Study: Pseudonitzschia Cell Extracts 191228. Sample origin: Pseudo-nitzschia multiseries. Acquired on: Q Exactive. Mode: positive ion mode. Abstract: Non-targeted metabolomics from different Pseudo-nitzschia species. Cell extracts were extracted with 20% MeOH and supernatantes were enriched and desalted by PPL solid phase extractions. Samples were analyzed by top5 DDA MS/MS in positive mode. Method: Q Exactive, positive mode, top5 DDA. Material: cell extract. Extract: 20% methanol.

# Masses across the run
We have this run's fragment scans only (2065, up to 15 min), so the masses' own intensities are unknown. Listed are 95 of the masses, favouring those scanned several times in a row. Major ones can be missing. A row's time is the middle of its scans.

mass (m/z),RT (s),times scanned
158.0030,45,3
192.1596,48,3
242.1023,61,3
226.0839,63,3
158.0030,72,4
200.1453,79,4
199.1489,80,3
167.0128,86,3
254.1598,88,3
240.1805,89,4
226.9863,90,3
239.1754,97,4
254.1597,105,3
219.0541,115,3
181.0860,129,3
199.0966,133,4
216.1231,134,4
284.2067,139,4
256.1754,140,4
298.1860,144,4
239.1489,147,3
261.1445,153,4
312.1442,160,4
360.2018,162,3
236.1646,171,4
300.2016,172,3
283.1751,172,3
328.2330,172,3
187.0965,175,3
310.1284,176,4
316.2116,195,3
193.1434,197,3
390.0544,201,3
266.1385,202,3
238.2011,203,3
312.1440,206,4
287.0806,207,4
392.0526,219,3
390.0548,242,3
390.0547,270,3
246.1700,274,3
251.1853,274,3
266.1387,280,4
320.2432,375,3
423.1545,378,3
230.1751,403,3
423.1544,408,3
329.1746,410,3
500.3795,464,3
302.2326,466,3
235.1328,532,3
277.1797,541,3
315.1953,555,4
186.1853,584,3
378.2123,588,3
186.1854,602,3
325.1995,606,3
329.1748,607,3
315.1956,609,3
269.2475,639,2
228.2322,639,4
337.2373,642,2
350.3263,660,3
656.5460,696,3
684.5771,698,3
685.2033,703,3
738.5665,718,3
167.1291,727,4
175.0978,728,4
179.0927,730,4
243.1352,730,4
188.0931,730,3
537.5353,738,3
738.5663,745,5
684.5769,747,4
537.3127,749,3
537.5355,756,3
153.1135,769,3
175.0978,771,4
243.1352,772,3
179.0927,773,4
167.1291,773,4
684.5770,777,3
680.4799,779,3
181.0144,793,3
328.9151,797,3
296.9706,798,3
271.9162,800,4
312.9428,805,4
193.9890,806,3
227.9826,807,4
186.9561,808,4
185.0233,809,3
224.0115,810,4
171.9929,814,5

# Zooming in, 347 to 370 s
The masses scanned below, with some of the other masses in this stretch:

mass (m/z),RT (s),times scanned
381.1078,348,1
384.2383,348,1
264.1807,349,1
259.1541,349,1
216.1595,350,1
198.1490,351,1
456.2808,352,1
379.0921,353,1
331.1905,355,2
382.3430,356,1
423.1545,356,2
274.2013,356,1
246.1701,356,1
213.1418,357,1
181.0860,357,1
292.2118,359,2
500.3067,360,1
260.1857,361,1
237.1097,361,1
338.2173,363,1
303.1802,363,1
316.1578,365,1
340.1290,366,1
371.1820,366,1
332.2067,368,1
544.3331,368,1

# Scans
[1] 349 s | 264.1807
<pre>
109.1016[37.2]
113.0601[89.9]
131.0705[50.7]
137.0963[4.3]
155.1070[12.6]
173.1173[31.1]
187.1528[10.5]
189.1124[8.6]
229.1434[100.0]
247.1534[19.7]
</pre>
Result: Best ion formula, uncertain: C12H26NO5+. This ion alone may not settle the call. (p = 0.76).
Peaks: m/z 109.1016 C8H13+; m/z 113.0601 C6H9O2+; m/z 131.0705 C6H11O3+ loss of C6H15NO2; m/z 137.0963 C9H13O+; m/z 155.1070 C9H15O2+; m/z 173.1173 C9H17O3+ loss of C3H9NO2; m/z 189.1124 C9H17O4+ loss of C3H9NO; m/z 229.1434 C12H21O4+ loss of H2O + NH3

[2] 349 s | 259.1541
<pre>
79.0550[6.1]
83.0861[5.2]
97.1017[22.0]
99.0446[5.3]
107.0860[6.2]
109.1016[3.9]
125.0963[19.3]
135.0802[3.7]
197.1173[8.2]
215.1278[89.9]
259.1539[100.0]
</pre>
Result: [M+H]+ of C13H22O5; best candidate, uncertain: 1,4,7-trioxacyclohexadecane-8,16-dione, O=C1CCCCCCCC(=O)OCCOCCO1. (p = 0.55).
Chance of each structure: 0.55 1,4,7-trioxacyclohexadecane-8,16-dione, O=C1CCCCCCCC(=O)OCCOCCO1 as [M+H]+; 0.05 9-[2-(2-hydroxyethoxy)ethoxy]-9-oxononanoic acid, O=C(O)CCCCCCCC(=O)OCCOCCO as [M+H-H2O]+; 0.04 bis(2-hydroxyethyl) nonanedioate, O=C(CCCCCCCC(=O)OCCO)OCCO as [M+H-H2O]+; 0.36 none of these
Peaks: m/z 79.0550 C6H7+ loss of C7H16O5; m/z 83.0861 C6H11+ loss of C7H12O5; m/z 97.1017 C7H13+ loss of C6H10O5; m/z 99.0446 C5H7O2+ loss of C8H16O3; m/z 107.0860 C8H11+ loss of C5H12O5; m/z 109.1016 C8H13+ loss of C5H10O5; m/z 125.0963 C8H13O+ loss of C5H10O4; m/z 135.0802 C9H11O+; m/z 197.1173 C11H17O3+ loss of C2H6O2; m/z 215.1278 C11H19O4+ loss of C2H4O; m/z 259.1539 C13H23O5+ (precursor)

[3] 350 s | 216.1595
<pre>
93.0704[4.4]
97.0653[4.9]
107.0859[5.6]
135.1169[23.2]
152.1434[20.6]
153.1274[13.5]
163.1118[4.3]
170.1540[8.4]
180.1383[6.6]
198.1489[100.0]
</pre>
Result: Ion C11H22NO3+, likely [M+H]+ of C11H21NO3; structure open. (p = 1.00).
Chance of each structure for C11H21NO3 [M+H]+: 0.19 11-amino-11-oxoundecanoic acid, NC(=O)CCCCCCCCCC(=O)O (in silico); 0.03 11-amino-2-oxoundecanoic acid, NCCCCCCCCCC(=O)C(=O)O; 0.78 none of these
Peaks: m/z 93.0704 C7H9+; m/z 97.0653 C6H9O+ loss of C5H13NO2; m/z 107.0859 C8H11+; m/z 135.1169 C10H15+; m/z 152.1434 C10H18N+ loss of CH2O2 + H2O; m/z 153.1274 C10H17O+ loss of CH5NO2; m/z 163.1118 C11H15O+ loss of 2 H2O + NH3; m/z 170.1540 C10H20NO+ loss of CH2O2; m/z 180.1383 C11H18NO+ loss of 2 H2O; m/z 198.1489 C11H20NO2+ loss of H2O

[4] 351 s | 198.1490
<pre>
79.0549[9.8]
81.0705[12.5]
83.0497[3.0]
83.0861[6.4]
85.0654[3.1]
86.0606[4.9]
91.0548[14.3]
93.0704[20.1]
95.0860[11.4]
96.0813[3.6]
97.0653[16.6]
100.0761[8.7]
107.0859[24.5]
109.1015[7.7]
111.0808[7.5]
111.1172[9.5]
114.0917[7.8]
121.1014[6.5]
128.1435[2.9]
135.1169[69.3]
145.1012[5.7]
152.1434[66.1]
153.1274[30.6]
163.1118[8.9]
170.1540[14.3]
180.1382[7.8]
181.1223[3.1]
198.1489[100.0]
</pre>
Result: Elutes with scan 3, and the two masses fit one molecule, C11H21NO3, as [M+H]+ there and [M+H-H2O]+ here. So this ion is probably C11H20NO2+.
Peaks: m/z 79.0549 C6H7+ loss of C5H13NO2; m/z 81.0705 C6H9+ loss of C5H11NO2; m/z 83.0497 C5H7O+ loss of C6H13NO; m/z 83.0861 C6H11+ loss of C5H9NO2; m/z 85.0654 C5H9O+ loss of C6H11NO; m/z 86.0606 C4H8NO+ loss of C7H12O; m/z 91.0548 C7H7+; m/z 93.0704 C7H9+ loss of C4H11NO2; m/z 95.0860 C7H11+ loss of C4H9NO2; m/z 96.0813 C6H10N+ loss of C5H10O2; m/z 97.0653 C6H9O+ loss of C5H11NO; m/z 100.0761 C5H10NO+ loss of C6H10O; m/z 107.0859 C8H11+ loss of C3H9NO2; m/z 109.1015 C8H13+ loss of C3H7NO2; m/z 111.0808 C7H11O+ loss of C4H9NO; m/z 111.1172 C8H15+ loss of C3H5NO2; m/z 114.0917 C6H12NO+ loss of C5H8O; m/z 121.1014 C9H13+ loss of C2H7NO2; m/z 128.1435 C8H18N+ loss of C3H2O2; m/z 135.1169 C10H15+ loss of CH5NO2; m/z 145.1012 C11H13+ loss of 2 H2O + NH3; m/z 152.1434 C10H18N+ loss of CH2O2; m/z 153.1274 C10H17O+ loss of CH3NO; m/z 163.1118 C11H15O+ loss of H2O + NH3; m/z 170.1540 C10H20NO+ loss of CO; m/z 180.1382 C11H18NO+ loss of H2O; m/z 181.1223 C11H17O2+ loss of NH3; m/z 198.1489 C11H20NO2+ (precursor)

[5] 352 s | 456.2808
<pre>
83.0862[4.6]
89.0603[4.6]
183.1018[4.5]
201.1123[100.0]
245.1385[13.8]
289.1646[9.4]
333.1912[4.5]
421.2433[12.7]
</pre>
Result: Ion C20H42NO10+, likely [M+NH4]+ of C20H38O10; structure open. (p = 0.99).
Chance of each structure for C20H38O10 [M+NH4]+: 0.18 O=C(O)CCCCCCC(=O)OCCOCCOCCOCCOCCOCCO (in silico); 0.82 none of these
Peaks: m/z 83.0862 C6H11+; m/z 89.0603 C4H9O2+; m/z 183.1018 C10H15O3+; m/z 201.1123 C10H17O4+; m/z 245.1385 C12H21O5+; m/z 421.2433 C20H37O9+ loss of H2O + NH3

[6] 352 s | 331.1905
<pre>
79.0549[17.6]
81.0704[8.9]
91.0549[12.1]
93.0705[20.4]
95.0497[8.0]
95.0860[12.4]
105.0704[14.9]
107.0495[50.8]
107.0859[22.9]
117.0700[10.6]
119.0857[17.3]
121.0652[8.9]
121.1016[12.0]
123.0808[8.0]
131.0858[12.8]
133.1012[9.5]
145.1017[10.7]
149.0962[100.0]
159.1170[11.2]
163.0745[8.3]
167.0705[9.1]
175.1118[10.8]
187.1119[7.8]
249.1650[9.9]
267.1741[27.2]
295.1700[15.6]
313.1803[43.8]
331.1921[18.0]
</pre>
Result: Composition C20H27O4+; not identified further. (p = 1.00).
Peaks: m/z 79.0549 C6H7+; m/z 81.0704 C6H9+; m/z 91.0549 C7H7+; m/z 93.0705 C7H9+; m/z 95.0497 C6H7O+; m/z 95.0860 C7H11+; m/z 105.0704 C8H9+; m/z 107.0495 C7H7O+; m/z 107.0859 C8H11+; m/z 117.0700 C9H9+; m/z 119.0857 C9H11+; m/z 121.0652 C8H9O+; m/z 121.1016 C9H13+; m/z 123.0808 C8H11O+; m/z 131.0858 C10H11+; m/z 133.1012 C10H13+ loss of C10H14O4; m/z 145.1017 C11H13+ loss of C9H14O4; m/z 149.0962 C10H13O+ loss of C10H14O3; m/z 159.1170 C12H15+ loss of C8H12O4; m/z 167.0705 C9H11O3+ loss of C11H16O; m/z 175.1118 C12H15O+ loss of C8H12O3; m/z 187.1119 C13H15O+ loss of C7H12O3; m/z 249.1650 C19H21+; m/z 267.1741 C19H23O+ loss of CH2O2 + H2O; m/z 295.1700 C20H23O2+ loss of 2 H2O; m/z 313.1803 C20H25O3+ loss of H2O; m/z 331.1921 C20H27O4+ (precursor)

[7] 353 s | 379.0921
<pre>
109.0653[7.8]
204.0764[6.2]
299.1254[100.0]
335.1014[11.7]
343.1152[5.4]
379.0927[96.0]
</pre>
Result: Mass differences fit HPO3 to 299.1254. Low-mass fragments fit 109.0653 C7H9O+. No formula scored well. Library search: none.

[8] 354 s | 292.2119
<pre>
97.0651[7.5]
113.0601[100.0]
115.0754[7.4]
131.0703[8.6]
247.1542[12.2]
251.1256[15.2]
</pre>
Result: Ion C14H30NO5+, likely [M+NH4]+ of C14H26O5; structure open. (p = 0.90).
Peaks: m/z 97.0651 C6H9O+; m/z 113.0601 C6H9O2+; m/z 115.0754 C6H11O2+ loss of C8H19NO3; m/z 131.0703 C6H11O3+ loss of C8H19NO2; m/z 247.1542 C12H23O5+ loss of C2H7N

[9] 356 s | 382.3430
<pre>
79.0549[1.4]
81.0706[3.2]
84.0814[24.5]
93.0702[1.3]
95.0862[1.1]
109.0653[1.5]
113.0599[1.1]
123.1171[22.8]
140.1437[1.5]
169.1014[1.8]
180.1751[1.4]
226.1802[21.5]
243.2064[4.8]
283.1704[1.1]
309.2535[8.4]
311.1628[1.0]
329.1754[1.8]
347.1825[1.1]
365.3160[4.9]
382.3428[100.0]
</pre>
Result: Ion C22H44N3O2+, likely [M+H]+ of C22H43N3O2; structure open. (p = 0.94). Likely class: Fatty Acyls.
Peaks: m/z 79.0549 C6H7+; m/z 81.0706 C6H9+; m/z 84.0814 C5H10N+; m/z 93.0702 C7H9+; m/z 95.0862 C7H11+; m/z 109.0653 C7H9O+; m/z 113.0599 C6H9O2+; m/z 123.1171 C9H15+; m/z 140.1437 C9H18N+; m/z 169.1014 C13H13+; m/z 180.1751 C12H22N+; m/z 226.1802 C13H24NO2+ loss of C9H20N2; m/z 382.3428 C22H44N3O2+ (precursor)

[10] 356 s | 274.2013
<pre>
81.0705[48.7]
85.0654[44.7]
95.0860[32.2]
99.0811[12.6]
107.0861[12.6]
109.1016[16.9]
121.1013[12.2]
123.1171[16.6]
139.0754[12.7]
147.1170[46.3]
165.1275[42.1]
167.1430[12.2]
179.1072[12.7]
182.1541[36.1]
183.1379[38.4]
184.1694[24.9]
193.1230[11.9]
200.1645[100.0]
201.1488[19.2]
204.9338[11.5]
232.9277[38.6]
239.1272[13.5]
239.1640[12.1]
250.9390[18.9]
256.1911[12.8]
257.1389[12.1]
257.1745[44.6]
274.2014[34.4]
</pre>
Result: Composition C14H28NO4+; not identified further. (p = 0.99).
Peaks: m/z 81.0705 C6H9+ loss of C8H19NO4; m/z 85.0654 C5H9O+ loss of C9H19NO3; m/z 95.0860 C7H11+ loss of C7H17NO4; m/z 99.0811 C6H11O+ loss of C8H17NO3; m/z 107.0861 C8H11+; m/z 109.1016 C8H13+ loss of C6H15NO4; m/z 121.1013 C9H13+; m/z 123.1171 C9H15+ loss of C5H13NO4; m/z 139.0754 C8H11O2+; m/z 147.1170 C11H15+; m/z 165.1275 C11H17O+; m/z 167.1430 C11H19O+ loss of C3H9NO3; m/z 179.1072 C11H15O2+; m/z 182.1541 C11H20NO+ loss of C3H8O3; m/z 183.1379 C11H19O2+ loss of C3H9NO2; m/z 184.1694 C11H22NO+ loss of C3H6O3; m/z 193.1230 C12H17O2+; m/z 200.1645 C11H22NO2+ loss of C3H6O2; m/z 201.1488 C11H21O3+ loss of C3H7NO; m/z 239.1640 C14H23O3+ loss of H2O + NH3; m/z 256.1911 C14H26NO3+ loss of H2O; m/z 257.1745 C14H25O4+ loss of NH3; m/z 274.2014 C14H28NO4+ (precursor)

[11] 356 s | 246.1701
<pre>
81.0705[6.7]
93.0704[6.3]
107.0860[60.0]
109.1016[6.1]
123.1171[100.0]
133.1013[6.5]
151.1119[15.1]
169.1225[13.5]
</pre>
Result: Composition C12H24NO4+; not identified further. (p = 1.00). Likely class: Prenol lipids.
Peaks: m/z 81.0705 C6H9+ loss of C6H15NO4; m/z 93.0704 C7H9+; m/z 107.0860 C8H11+; m/z 109.1016 C8H13+ loss of C4H11NO4; m/z 123.1171 C9H15+ loss of C3H9NO4; m/z 133.1013 C10H13+; m/z 151.1119 C10H15O+; m/z 169.1225 C10H17O2+ loss of C2H7NO2

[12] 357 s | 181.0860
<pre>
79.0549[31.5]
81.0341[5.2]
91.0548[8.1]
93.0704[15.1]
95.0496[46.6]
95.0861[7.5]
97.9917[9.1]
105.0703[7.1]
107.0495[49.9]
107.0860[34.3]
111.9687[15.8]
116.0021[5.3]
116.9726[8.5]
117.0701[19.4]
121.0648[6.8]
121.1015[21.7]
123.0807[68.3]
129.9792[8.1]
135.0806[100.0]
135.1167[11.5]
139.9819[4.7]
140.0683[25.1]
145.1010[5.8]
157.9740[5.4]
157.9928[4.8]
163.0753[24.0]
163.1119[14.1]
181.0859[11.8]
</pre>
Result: Composition C10H13O3+; not identified further. (p = 1.00).
Peaks: m/z 79.0549 C6H7+ loss of C4H6O3; m/z 81.0341 C5H5O+ loss of C5H8O2; m/z 91.0548 C7H7+ loss of C3H6O3; m/z 93.0704 C7H9+ loss of C3H4O3; m/z 95.0496 C6H7O+ loss of C4H6O2; m/z 95.0861 C7H11+ loss of C3H2O3; m/z 105.0703 C8H9+ loss of C2H4O3; m/z 107.0495 C7H7O+ loss of C3H6O2; m/z 107.0860 C8H11+ loss of C2H2O3; m/z 117.0701 C9H9+ loss of CH2O2 + H2O; m/z 121.0648 C8H9O+ loss of C2H4O2; m/z 123.0807 C8H11O+ loss of C2H2O2; m/z 135.0806 C9H11O+ loss of CH2O2; m/z 163.0753 C10H11O2+ loss of H2O; m/z 181.0859 C10H13O3+ (precursor)

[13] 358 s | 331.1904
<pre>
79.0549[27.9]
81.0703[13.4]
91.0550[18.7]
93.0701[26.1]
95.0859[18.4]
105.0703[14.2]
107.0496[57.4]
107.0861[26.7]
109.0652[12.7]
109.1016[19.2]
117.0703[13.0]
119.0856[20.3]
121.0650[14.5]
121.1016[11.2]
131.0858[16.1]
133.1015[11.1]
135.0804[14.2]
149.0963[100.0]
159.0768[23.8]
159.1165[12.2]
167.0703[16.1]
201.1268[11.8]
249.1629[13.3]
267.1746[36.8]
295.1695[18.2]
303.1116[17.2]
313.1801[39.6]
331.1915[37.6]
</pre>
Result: Composition C20H27O4+; not identified further. (p = 1.00).
Peaks: m/z 79.0549 C6H7+; m/z 81.0703 C6H9+; m/z 91.0550 C7H7+; m/z 93.0701 C7H9+; m/z 95.0859 C7H11+; m/z 105.0703 C8H9+; m/z 107.0496 C7H7O+; m/z 107.0861 C8H11+; m/z 109.0652 C7H9O+; m/z 109.1016 C8H13+; m/z 117.0703 C9H9+; m/z 119.0856 C9H11+; m/z 121.0650 C8H9O+; m/z 121.1016 C9H13+; m/z 131.0858 C10H11+; m/z 133.1015 C10H13+ loss of C10H14O4; m/z 135.0804 C9H11O+ loss of C11H16O3; m/z 149.0963 C10H13O+ loss of C10H14O3; m/z 159.1165 C12H15+ loss of C8H12O4; m/z 167.0703 C9H11O3+ loss of C11H16O; m/z 267.1746 C19H23O+ loss of CH2O2 + H2O; m/z 295.1695 C20H23O2+ loss of 2 H2O; m/z 313.1801 C20H25O3+ loss of H2O; m/z 331.1915 C20H27O4+ (precursor)

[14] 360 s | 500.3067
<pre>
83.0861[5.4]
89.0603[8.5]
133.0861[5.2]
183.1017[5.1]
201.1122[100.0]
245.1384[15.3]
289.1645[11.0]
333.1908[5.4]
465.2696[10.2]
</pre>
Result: Ion C22H46NO11+, likely [M+NH4]+ of C22H42O11; structure open. (p = 0.97).
Peaks: m/z 83.0861 C6H11+; m/z 89.0603 C4H9O2+; m/z 133.0861 C6H13O3+; m/z 183.1017 C10H15O3+; m/z 201.1122 C10H17O4+; m/z 245.1384 C12H21O5+; m/z 465.2696 C22H41O10+ loss of H2O + NH3

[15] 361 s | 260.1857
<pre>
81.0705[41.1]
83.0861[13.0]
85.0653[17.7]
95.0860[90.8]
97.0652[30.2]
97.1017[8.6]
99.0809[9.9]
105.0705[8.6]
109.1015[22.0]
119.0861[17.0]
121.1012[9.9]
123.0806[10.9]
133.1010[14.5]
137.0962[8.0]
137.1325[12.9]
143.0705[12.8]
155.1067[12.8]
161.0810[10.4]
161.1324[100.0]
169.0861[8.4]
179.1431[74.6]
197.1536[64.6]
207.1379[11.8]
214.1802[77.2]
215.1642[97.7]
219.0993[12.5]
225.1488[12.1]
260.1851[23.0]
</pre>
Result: Composition C13H26NO4+; not identified further. (p = 0.99).
Peaks: m/z 81.0705 C6H9+ loss of C7H17NO4; m/z 83.0861 C6H11+ loss of C7H15NO4; m/z 85.0653 C5H9O+ loss of C8H17NO3; m/z 95.0860 C7H11+ loss of C6H15NO4; m/z 97.0652 C6H9O+ loss of C7H17NO3; m/z 97.1017 C7H13+ loss of C6H13NO4; m/z 99.0809 C6H11O+ loss of C7H15NO3; m/z 105.0705 C8H9+; m/z 109.1015 C8H13+ loss of C5H13NO4; m/z 119.0861 C9H11+; m/z 121.1012 C9H13+; m/z 123.0806 C8H11O+; m/z 133.1010 C10H13+; m/z 137.0962 C9H13O+; m/z 137.1325 C10H17+ loss of C3H9NO4; m/z 143.0705 C7H11O3+ loss of C6H15NO; m/z 155.1067 C9H15O2+ loss of C4H11NO2; m/z 161.0810 C7H13O4+ loss of C6H13N; m/z 161.1324 C12H17+; m/z 179.1431 C12H19O+; m/z 197.1536 C12H21O2+ loss of CH5NO2; m/z 207.1379 C13H19O2+ loss of 2 H2O + NH3; m/z 214.1802 C12H24NO2+ loss of CH2O2; m/z 215.1642 C12H23O3+ loss of CH3NO; m/z 225.1488 C13H21O3+ loss of H2O + NH3; m/z 260.1851 C13H26NO4+ (precursor)

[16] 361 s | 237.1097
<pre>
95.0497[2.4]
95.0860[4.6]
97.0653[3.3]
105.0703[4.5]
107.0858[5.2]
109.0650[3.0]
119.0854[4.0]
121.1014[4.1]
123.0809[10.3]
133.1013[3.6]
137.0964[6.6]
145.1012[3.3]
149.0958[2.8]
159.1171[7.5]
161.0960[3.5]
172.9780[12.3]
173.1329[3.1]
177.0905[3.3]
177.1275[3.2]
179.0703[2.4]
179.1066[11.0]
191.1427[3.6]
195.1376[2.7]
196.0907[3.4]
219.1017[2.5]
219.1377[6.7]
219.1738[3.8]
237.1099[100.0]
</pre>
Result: Ion C11H18NaO4+, likely [M+Na]+ of C11H18O4; structure open. This ion alone may not settle the call. (p = 0.86).
Peaks: m/z 95.0497 C6H7O+ loss of C5H11NaO3; m/z 95.0860 C7H11+ loss of C4H7NaO4; m/z 97.0653 C6H9O+ loss of C5H9NaO3; m/z 105.0703 C8H9+; m/z 107.0858 C8H11+ loss of C3H7NaO4; m/z 109.0650 C7H9O+ loss of C4H9NaO3; m/z 119.0854 C9H11+; m/z 121.1014 C9H13+ loss of C2H5NaO4; m/z 123.0809 C8H11O+ loss of C3H7NaO3; m/z 133.1013 C10H13+; m/z 137.0964 C9H13O+ loss of C2H5NaO3; m/z 145.1012 C11H13+; m/z 149.0958 C10H13O+; m/z 161.0960 C11H13O+; m/z 179.1066 C11H15O2+; m/z 237.1099 C11H18NaO4+ (precursor)

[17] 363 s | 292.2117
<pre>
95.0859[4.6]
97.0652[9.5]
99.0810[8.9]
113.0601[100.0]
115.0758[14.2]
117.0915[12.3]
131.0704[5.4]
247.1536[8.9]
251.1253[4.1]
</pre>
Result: Composition C14H30NO5+; not identified further. (p = 0.99).
Peaks: m/z 95.0859 C7H11+; m/z 97.0652 C6H9O+; m/z 99.0810 C6H11O+ loss of C8H19NO4; m/z 113.0601 C6H9O2+; m/z 115.0758 C6H11O2+ loss of C8H19NO3; m/z 117.0915 C6H13O2+ loss of C8H17NO3; m/z 131.0704 C6H11O3+ loss of C8H19NO2

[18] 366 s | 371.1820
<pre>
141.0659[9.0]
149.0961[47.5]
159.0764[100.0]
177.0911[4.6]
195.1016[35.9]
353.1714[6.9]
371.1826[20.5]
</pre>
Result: Ion C17H27N2O7+, likely [M+H]+ of C17H26N2O7; structure open. (p = 0.71).
Peaks: m/z 141.0659 C6H9N2O2+; m/z 149.0961 C10H13O+; m/z 159.0764 C6H11N2O3+; m/z 177.0911 C11H13O2+ loss of C6H14N2O5; m/z 195.1016 C11H15O3+ loss of C6H12N2O4; m/z 353.1714 C17H25N2O6+ loss of H2O; m/z 371.1826 C17H27N2O7+ (precursor)

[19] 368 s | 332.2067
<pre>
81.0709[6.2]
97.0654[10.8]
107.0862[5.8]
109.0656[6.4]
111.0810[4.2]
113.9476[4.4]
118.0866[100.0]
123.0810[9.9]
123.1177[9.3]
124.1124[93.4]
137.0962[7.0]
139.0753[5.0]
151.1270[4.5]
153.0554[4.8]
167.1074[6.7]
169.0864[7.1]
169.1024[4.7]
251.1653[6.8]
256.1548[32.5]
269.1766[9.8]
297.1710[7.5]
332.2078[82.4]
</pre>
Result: Ion C16H30NO6+, likely [M+H]+ of C16H29NO6; structure open. (p = 0.79).
Peaks: m/z 81.0709 C6H9+; m/z 97.0654 C6H9O+; m/z 107.0862 C8H11+; m/z 109.0656 C7H9O+; m/z 111.0810 C7H11O+; m/z 118.0866 C5H12NO2+; m/z 123.0810 C8H11O+; m/z 123.1177 C9H15+; m/z 124.1124 C8H14N+; m/z 137.0962 C9H13O+ loss of C7H17NO5; m/z 139.0753 C8H11O2+ loss of C8H19NO4; m/z 153.0554 C8H9O3+; m/z 167.1074 C10H15O2+ loss of C6H15NO4; m/z 169.0864 C9H13O3+ loss of C7H17NO3; m/z 169.1024 C13H13+; m/z 251.1653 C15H23O3+; m/z 256.1548 C13H22NO4+ loss of C3H8O2; m/z 297.1710 C16H25O5+ loss of H2O + NH3; m/z 332.2078 C16H30NO6+ (precursor)

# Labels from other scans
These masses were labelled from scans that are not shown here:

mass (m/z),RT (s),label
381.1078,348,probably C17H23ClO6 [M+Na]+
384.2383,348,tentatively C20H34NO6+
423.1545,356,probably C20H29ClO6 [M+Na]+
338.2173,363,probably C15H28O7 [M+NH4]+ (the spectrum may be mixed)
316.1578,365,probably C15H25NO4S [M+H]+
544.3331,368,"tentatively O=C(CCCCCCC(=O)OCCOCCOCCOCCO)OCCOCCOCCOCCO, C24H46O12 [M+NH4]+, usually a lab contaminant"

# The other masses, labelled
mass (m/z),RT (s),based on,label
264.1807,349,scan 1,tentatively C12H26NO5+
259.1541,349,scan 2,"tentatively 1,4,7-trioxacyclohexadecane-8,16-dione, C13H22O5 [M+H]+, usually a lab contaminant"
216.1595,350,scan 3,probably C11H21NO3 [M+H]+
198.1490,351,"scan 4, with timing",probably [M+H-H2O]+ of the molecule that gives 216.1595 (C11H21NO3)
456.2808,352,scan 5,"probably C20H38O10 [M+NH4]+, in a PEG-type series, so probably a contaminant"
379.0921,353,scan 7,unknown
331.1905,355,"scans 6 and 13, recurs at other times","C20H27O4+ (perhaps background, or a peak's tail)"
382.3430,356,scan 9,probably C22H43N3O2 [M+H]+
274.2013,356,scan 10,C14H28NO4+
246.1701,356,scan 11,C12H24NO4+
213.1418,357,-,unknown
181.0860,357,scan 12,C10H13O3+
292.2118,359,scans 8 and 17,probably C14H26O5 [M+NH4]+
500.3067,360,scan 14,"probably C22H42O11 [M+NH4]+, in a PEG-type series, so probably a contaminant"
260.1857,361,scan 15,C13H26NO4+
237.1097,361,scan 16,probably C11H18O4 [M+Na]+
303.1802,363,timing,probably [M+H-H2O]+ of the molecule that gives 338.2173 (C15H28O7)
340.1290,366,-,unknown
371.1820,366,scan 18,probably C17H26N2O7 [M+H]+
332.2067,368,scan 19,probably C16H29NO6 [M+H]+

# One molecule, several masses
- At 350 s, 2 masses probably come from one molecule, C11H21NO3: 216.1595 [M+H]+ and 198.1490 [M+H-H2O]+.
- At 363 s, 2 masses probably come from one molecule, C15H28O7: 338.2173 [M+NH4]+ and 303.1802 [M+H-H2O]+.